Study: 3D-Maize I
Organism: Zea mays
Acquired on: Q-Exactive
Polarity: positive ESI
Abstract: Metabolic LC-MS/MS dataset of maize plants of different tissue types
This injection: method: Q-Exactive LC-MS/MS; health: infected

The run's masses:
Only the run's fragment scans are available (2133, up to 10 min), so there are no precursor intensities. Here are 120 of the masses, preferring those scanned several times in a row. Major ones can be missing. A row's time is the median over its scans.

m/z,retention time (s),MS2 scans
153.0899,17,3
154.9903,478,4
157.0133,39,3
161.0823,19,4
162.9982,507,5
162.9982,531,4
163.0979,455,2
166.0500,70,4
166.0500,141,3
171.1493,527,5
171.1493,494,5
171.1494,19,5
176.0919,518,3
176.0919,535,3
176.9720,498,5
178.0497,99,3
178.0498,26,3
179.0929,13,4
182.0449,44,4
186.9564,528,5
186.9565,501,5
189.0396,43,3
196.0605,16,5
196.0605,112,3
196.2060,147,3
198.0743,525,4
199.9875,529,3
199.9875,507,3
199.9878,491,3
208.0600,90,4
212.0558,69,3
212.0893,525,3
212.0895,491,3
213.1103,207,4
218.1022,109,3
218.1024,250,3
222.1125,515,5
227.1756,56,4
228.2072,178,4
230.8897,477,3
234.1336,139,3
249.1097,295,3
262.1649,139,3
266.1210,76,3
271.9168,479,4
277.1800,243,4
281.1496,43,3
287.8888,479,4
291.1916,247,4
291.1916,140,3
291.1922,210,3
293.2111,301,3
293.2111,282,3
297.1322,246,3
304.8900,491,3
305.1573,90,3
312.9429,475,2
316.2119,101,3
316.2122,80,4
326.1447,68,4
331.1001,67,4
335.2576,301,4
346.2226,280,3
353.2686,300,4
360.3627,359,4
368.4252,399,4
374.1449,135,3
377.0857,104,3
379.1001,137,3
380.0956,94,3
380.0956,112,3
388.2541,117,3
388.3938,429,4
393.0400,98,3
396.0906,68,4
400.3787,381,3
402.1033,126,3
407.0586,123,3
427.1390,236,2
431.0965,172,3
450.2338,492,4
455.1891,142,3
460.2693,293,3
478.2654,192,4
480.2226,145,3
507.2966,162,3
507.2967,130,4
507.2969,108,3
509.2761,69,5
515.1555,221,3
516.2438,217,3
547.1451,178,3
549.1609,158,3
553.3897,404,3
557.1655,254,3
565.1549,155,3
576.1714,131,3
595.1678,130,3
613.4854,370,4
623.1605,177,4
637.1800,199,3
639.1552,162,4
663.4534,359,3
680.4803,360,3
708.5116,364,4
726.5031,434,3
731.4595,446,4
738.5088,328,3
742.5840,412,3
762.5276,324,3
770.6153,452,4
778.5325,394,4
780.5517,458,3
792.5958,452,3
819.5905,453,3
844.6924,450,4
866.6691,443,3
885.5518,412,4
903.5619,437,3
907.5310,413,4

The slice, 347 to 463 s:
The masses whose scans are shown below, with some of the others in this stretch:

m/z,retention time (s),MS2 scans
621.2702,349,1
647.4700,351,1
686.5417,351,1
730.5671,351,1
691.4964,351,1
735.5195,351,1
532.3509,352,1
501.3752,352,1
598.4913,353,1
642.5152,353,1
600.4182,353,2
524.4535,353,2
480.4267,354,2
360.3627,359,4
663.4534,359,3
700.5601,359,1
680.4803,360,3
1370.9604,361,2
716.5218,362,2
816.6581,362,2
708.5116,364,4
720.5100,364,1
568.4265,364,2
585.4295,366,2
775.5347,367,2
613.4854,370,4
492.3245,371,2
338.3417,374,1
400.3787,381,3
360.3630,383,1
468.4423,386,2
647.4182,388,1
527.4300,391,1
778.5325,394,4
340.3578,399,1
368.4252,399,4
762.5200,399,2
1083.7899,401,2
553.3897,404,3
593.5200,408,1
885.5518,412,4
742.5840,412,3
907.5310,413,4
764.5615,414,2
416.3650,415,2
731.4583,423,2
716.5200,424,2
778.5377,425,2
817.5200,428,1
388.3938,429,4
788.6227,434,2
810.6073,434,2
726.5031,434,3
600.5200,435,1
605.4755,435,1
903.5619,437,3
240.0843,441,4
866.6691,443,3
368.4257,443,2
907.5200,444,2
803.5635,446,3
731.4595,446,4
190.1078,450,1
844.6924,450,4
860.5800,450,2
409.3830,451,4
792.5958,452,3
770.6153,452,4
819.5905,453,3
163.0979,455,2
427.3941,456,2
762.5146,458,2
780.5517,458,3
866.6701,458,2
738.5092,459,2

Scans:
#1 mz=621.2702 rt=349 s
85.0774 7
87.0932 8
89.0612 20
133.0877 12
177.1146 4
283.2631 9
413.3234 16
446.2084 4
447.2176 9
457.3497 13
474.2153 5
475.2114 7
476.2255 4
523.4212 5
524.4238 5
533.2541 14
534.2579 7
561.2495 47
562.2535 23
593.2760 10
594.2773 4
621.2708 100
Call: Mass differences fit CO to 593.2760, C2H4O2 to 561.2495, C6H10O4 to 475.2114.

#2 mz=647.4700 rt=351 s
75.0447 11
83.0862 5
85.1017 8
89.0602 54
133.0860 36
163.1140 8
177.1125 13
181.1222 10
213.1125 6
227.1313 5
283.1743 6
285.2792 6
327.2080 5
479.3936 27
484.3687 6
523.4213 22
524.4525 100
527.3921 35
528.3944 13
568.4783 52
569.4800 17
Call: Likely formula C33H68O10 ([M+Na]+, ion C33H68NaO10+). Another ion of the same compound would help confirm this. Estimated probability 0.92.

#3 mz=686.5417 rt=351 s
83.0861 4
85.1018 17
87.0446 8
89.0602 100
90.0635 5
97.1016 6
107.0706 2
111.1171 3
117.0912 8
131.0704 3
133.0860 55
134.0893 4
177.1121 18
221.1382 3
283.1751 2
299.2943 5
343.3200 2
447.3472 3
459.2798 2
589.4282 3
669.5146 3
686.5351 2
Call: Tentatively CCCCCCCCCCCCCCCOCCOCCOCCOCCOCCOCCOCCOCCOCCOCCO or a related isomer (C35H72O11, [M+NH4]+). Estimated probability 0.62. Class: Organooxygen compounds.

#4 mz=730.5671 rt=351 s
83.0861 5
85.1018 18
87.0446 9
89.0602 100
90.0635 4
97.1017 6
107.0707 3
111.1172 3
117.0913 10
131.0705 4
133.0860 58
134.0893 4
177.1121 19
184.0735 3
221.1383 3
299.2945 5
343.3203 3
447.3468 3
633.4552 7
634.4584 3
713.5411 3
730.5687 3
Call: Tentatively CCCCCCCCCCCCCCCOCCOCCOCCOCCOCCOCCOCCOCCOCCOCCOCCO or a related isomer (C37H76O12, [M+NH4]+). Estimated probability 0.52.
Possible structures for C37H76O12 [M+NH4]+ (probability): CCCCCCCCCCCCCCCOCCOCCOCCOCCOCCOCCOCCOCCOCCOCCOCCO 41% | something else 59%

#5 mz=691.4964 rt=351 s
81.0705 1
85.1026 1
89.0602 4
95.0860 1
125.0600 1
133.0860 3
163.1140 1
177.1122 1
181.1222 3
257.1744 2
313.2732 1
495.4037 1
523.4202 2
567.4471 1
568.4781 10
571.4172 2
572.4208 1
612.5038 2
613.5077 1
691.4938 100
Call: Comes out with scan 3, and together they fit one molecule, C35H72O11, as [M+NH4]+ there and [M+Na]+ here. Without that clue: Low-mass fragments fit 125.0600 C7H9O2+, 95.0860 C7H11+, 89.0602 C4H9O2+, 81.0705 C6H9+. Commonly read as 89.0602 (polyethylene glycol unit), though other structures fit.

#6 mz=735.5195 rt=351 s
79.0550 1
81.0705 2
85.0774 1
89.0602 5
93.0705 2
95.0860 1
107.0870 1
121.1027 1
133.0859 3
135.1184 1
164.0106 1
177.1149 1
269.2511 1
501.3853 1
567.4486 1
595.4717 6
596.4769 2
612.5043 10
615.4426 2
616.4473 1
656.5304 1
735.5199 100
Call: Low-mass fragments fit 95.0860 C7H11+, 93.0705 C7H9+, 89.0602 C4H9O2+, 81.0705 C6H9+, 79.0550 C6H7+. Commonly read as 89.0602 (polyethylene glycol unit), though other structures fit.

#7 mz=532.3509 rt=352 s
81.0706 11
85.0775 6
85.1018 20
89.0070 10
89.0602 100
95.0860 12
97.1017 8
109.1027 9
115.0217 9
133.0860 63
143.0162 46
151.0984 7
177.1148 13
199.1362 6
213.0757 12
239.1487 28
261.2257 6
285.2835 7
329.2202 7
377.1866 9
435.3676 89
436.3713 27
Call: Tentatively CCCCCCCCCCCCCCOCCOCCOCCOCCOCCOS(=O)(=O)O or a related isomer (C24H50O9S, [M+NH4]+). Estimated probability 0.55.

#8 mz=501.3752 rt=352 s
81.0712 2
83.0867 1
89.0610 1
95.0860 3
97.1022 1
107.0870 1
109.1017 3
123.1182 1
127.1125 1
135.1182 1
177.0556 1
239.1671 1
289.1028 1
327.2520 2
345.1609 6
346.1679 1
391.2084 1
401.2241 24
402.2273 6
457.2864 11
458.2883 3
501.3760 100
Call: Best ion formula, uncertain: C26H54NaO7+. Another ion of the same compound would help confirm this.

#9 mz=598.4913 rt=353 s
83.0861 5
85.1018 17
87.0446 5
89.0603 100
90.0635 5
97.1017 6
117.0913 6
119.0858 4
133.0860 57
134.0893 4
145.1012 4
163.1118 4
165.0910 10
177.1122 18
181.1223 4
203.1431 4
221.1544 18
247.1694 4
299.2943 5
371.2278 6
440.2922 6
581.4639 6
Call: Likely formula C31H64O9 ([M+NH4]+, ion C31H68NO9+). Estimated probability 0.81.
Possible structures for C31H64O9 [M+NH4]+ (probability): CCCCCCCCCCCCCCCOCCOCCOCCOCCOCCOCCOCCOCCO 43% | CC(C)CCCC(C)CCCC(C)CCOCCOCCOCCOCCOCCOCCOCCOCCO 5% | something else 52%

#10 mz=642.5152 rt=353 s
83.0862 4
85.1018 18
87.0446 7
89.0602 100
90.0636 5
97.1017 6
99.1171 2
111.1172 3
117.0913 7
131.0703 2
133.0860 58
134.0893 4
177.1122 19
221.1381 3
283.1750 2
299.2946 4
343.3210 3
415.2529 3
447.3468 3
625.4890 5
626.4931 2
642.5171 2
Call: Elutes with scan 2, and together they fit one molecule, C33H68O10, as [M+Na]+ there and [M+NH4]+ here. Tentatively CCCCCCCCCCCCCCCOCCOCCOCCOCCOCCOCCOCCOCCOCCO or a related isomer (C33H68O10, [M+NH4]+). Estimated probability 0.52.

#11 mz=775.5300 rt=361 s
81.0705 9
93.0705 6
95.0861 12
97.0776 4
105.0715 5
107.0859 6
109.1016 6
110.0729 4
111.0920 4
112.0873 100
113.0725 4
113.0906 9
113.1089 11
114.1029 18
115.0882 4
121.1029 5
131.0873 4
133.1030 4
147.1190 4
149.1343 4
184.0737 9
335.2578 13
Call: Low-mass fragments fit 114.1029 C5H12N3+, 112.0873 C5H10N3+, 107.0859 C8H11+, 95.0861 C7H11+, 81.0705 C6H9+.

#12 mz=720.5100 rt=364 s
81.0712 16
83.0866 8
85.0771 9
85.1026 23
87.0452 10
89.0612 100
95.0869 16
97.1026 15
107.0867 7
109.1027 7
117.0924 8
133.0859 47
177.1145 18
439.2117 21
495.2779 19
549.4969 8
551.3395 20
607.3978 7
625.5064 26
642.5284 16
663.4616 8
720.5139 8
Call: Best ion formula, uncertain: C34H74NO14+.

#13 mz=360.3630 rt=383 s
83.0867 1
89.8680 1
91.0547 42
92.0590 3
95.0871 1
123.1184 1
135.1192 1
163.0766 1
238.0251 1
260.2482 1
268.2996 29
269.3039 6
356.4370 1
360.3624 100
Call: Tentatively Cetalkonium, CCCCCCCCCCCCCCCC[N+](C)(C)Cc1ccccc1 or a related isomer (C25H46N, [M]+). This spectrum alone may not be enough to confirm it. Estimated probability 0.62.

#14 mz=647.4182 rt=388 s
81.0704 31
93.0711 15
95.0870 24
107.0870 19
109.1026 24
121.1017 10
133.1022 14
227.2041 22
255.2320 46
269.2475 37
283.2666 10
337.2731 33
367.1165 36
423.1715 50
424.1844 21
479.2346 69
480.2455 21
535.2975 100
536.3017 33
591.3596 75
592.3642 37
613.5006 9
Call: Low-mass fragments fit 133.1022 C10H13+, 121.1017 C9H13+, 81.0704 C6H9+.

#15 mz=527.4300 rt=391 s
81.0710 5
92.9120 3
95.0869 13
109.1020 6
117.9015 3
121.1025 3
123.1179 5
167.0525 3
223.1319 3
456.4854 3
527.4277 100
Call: Best ion formula, uncertain: C29H60NaO6+. Another ion of the same compound would help confirm this.

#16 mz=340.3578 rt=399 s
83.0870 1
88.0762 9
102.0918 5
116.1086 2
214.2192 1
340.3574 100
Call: Tentatively Docosanamide, CCCCCCCCCCCCCCCCCCCCCC(N)=O or a related isomer (C22H45NO, [M+H]+). Estimated probability 0.69. Class: Fatty Acyls.

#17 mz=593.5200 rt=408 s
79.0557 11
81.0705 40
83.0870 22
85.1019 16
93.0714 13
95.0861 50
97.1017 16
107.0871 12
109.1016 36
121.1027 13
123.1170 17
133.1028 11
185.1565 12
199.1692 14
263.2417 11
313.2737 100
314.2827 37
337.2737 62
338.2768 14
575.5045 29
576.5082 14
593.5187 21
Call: Low-mass fragments fit 123.1170 C9H15+, 109.1016 C8H13+, 97.1017 C7H13+, 95.0861 C7H11+, 81.0705 C6H9+.

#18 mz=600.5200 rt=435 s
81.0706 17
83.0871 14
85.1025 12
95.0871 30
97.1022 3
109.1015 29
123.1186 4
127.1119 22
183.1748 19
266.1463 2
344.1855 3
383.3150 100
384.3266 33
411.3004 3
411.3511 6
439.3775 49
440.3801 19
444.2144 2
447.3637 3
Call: Lipid: TG 32:0 (C35H66O6, [M+NH4]+).

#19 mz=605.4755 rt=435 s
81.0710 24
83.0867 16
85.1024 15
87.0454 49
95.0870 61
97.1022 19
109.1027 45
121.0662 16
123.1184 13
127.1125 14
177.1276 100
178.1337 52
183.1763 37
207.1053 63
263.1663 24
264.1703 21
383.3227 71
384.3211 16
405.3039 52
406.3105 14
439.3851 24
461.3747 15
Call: Comes out with scan 18, and together they fit one molecule, C35H66O6, as [M+NH4]+ there and [M+Na]+ here. So this ion is probably C35H66NaO6+.

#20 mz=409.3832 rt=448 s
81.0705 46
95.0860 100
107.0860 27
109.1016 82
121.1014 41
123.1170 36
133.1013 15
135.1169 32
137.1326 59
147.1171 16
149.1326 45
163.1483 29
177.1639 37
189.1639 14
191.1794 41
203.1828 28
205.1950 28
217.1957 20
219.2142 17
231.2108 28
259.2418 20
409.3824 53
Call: Ion formula C30H49+; adduct and structure open. Estimated probability 1.00.

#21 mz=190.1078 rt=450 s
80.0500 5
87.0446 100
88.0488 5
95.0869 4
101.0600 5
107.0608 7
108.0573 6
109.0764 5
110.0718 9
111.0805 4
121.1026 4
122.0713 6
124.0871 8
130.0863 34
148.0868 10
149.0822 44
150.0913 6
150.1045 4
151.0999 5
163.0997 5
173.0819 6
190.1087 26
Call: Ion formula C8H16NO4+; adduct and structure open. Estimated probability 0.91.

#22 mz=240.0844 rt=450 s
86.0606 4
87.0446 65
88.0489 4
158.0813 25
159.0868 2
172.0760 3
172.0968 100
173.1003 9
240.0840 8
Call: Likely formula C9H15NO5 ([M+Na]+, ion C9H15NNaO5+). Another ion of the same compound would help confirm this. Estimated probability 0.92.

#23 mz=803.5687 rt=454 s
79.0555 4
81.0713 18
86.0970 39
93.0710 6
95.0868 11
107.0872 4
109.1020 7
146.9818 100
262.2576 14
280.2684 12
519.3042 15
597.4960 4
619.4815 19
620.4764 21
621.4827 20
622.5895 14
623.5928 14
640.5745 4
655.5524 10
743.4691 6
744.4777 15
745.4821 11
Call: Ion formula C44H81N2NaO7P+; adduct and structure open. Estimated probability 0.95.

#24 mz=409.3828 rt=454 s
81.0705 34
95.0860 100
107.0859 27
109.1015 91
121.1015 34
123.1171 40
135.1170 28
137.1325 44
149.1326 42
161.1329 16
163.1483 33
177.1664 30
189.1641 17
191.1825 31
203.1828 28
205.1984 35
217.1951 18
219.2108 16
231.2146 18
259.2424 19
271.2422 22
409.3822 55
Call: Ion formula C30H49+; adduct and structure open. Estimated probability 1.00.

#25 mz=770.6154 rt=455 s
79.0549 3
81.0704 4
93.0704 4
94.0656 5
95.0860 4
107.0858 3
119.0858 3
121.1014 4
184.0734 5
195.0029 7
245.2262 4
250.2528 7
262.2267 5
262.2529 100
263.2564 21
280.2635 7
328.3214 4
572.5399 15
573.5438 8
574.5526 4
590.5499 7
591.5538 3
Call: Likely formula C44H83NO9 ([M+H]+, ion C44H84NO9+). Estimated probability 0.97.

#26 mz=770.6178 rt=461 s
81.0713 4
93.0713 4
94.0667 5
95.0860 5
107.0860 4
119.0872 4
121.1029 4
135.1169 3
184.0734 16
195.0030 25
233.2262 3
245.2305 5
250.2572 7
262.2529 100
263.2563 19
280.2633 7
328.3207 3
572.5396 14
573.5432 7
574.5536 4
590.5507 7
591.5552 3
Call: Likely formula C44H83NO9 ([M+H]+, ion C44H84NO9+). Estimated probability 0.96.

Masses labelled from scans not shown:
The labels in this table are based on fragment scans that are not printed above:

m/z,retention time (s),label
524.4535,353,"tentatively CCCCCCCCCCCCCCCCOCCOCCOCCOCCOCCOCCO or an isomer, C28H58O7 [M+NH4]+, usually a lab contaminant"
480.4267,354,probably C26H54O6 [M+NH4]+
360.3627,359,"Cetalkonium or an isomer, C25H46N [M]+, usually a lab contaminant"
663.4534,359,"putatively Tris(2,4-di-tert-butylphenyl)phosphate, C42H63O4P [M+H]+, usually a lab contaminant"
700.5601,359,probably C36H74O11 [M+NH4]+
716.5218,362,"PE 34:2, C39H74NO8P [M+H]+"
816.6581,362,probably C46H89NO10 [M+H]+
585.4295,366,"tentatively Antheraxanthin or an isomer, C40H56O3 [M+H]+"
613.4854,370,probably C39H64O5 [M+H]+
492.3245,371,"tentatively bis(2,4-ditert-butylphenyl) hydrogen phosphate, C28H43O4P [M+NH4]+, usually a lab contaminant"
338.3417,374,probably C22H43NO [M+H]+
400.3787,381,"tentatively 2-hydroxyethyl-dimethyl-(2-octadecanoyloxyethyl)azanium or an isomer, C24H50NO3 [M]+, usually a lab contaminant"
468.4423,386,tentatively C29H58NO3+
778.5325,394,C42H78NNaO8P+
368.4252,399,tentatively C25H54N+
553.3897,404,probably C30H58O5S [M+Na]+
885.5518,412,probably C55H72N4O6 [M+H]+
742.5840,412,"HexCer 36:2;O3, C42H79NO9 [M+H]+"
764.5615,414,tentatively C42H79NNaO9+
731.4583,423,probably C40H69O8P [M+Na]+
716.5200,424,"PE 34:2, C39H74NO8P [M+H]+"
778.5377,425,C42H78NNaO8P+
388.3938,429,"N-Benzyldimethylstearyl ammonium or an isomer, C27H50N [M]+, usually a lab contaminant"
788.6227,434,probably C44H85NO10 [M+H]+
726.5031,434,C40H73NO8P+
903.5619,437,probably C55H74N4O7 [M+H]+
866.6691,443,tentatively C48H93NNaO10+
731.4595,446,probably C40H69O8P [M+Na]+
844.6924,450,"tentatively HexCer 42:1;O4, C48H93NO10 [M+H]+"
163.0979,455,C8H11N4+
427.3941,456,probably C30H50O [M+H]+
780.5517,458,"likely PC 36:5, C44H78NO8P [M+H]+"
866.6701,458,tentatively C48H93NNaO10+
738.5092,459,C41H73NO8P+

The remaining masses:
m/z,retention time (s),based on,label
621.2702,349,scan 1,unknown
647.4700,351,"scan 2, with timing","probably [M+Na]+ of the molecule that gives 642.5152 (tentatively CCCCCCCCCCCCCCCOCCOCCOCCOCCOCCOCCOCCOCCOCCO or an isomer), usually a lab contaminant"
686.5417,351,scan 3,"tentatively CCCCCCCCCCCCCCCOCCOCCOCCOCCOCCOCCOCCOCCOCCOCCO or an isomer, C35H72O11 [M+NH4]+, usually a lab contaminant"
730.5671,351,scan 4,"tentatively CCCCCCCCCCCCCCCOCCOCCOCCOCCOCCOCCOCCOCCOCCOCCOCCO or an isomer, C37H76O12 [M+NH4]+, usually a lab contaminant"
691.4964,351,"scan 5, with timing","probably [M+Na]+ of the molecule that gives 686.5417 (C35H72O11), usually a lab contaminant"
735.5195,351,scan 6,unknown
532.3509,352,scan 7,"tentatively CCCCCCCCCCCCCCOCCOCCOCCOCCOCCOS(=O)(=O)O or an isomer, C24H50O9S [M+NH4]+, usually a lab contaminant"
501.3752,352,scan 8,tentatively C26H54NaO7+
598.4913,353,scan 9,probably C31H64O9 [M+NH4]+
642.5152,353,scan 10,"tentatively CCCCCCCCCCCCCCCOCCOCCOCCOCCOCCOCCOCCOCCOCCO or an isomer, C33H68O10 [M+NH4]+, usually a lab contaminant"
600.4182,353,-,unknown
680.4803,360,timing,"probably [M+NH4]+ of the molecule that gives 663.4534 (putatively Tris(2,4-di-tert-butylphenyl)phosphate), usually a lab contaminant"
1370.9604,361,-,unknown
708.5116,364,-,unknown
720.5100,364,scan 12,tentatively C34H74NO14+
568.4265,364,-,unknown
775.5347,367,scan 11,unknown
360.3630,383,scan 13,"tentatively Cetalkonium or an isomer, C25H46N [M]+, usually a lab contaminant"
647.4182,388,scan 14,unknown
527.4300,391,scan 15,tentatively C29H60NaO6+
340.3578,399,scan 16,"tentatively Docosanamide or an isomer, C22H45NO [M+H]+, usually a lab contaminant"
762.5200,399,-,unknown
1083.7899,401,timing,probably [2M+Na]+ of the molecule that gives 553.3897 (C30H58O5S)
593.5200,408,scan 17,unknown
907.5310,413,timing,probably [M+Na]+ of the molecule that gives 885.5518 (C55H72N4O6)
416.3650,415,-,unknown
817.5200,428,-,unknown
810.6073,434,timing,probably [M+Na]+ of the molecule that gives 788.6227 (C44H85NO10)
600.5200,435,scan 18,"TG 32:0, C35H66O6 [M+NH4]+"
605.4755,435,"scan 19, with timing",probably [M+Na]+ of the molecule that gives 600.5200 (TG 32:0)
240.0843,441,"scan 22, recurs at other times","probably C9H15NO5 [M+Na]+ (perhaps background, or a peak's tail)"
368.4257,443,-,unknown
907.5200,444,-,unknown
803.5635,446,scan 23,C44H81N2NaO7P+
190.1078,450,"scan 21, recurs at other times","C8H16NO4+ (perhaps background, or a peak's tail)"
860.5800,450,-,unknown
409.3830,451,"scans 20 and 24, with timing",probably [M+H-H2O]+ of the molecule that gives 427.3941 (C30H50O)
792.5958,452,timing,probably [M+Na]+ of the molecule that gives 770.6153 (C44H83NO9)
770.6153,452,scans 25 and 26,probably C44H83NO9 [M+H]+
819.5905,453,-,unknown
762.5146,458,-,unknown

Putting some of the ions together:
- At 351 s, 2 masses probably come from one molecule, tentatively CCCCCCCCCCCCCCCOCCOCCOCCOCCOCCOCCOCCOCCOCCOCCO or an isomer (C35H72O11), usually a lab contaminant: 686.5417 [M+NH4]+ and 691.4964 [M+Na]+.
- At 353 s, 2 masses probably come from one molecule, tentatively CCCCCCCCCCCCCCCOCCOCCOCCOCCOCCOCCOCCOCCOCCO or an isomer (C33H68O10), usually a lab contaminant: 642.5152 [M+NH4]+ and 647.4700 [M+Na]+.
- At 359 s, 2 masses probably come from one molecule, putatively Tris(2,4-di-tert-butylphenyl)phosphate (C42H63O4P), usually a lab contaminant: 663.4534 [M+H]+ and 680.4803 [M+NH4]+.
- At 404 s, 2 masses probably come from one molecule, C30H58O5S: 553.3897 [M+Na]+ and 1083.7899 [2M+Na]+.
- At 412 s, 2 masses probably come from one molecule, C55H72N4O6: 885.5518 [M+H]+ and 907.5310 [M+Na]+.
- At 434 s, 2 masses probably come from one molecule, C44H85NO10: 788.6227 [M+H]+ and 810.6073 [M+Na]+.
- At 435 s, 2 masses probably come from one molecule, TG 32:0 (C35H66O6): 600.5200 [M+NH4]+ and 605.4755 [M+Na]+.
- At 452 s, 2 masses probably come from one molecule, C44H83NO9: 770.6153 [M+H]+ and 792.5958 [M+Na]+.
- At 456 s, 2 masses probably come from one molecule, C30H50O: 427.3941 [M+H]+ and 409.3830 [M+H-H2O]+.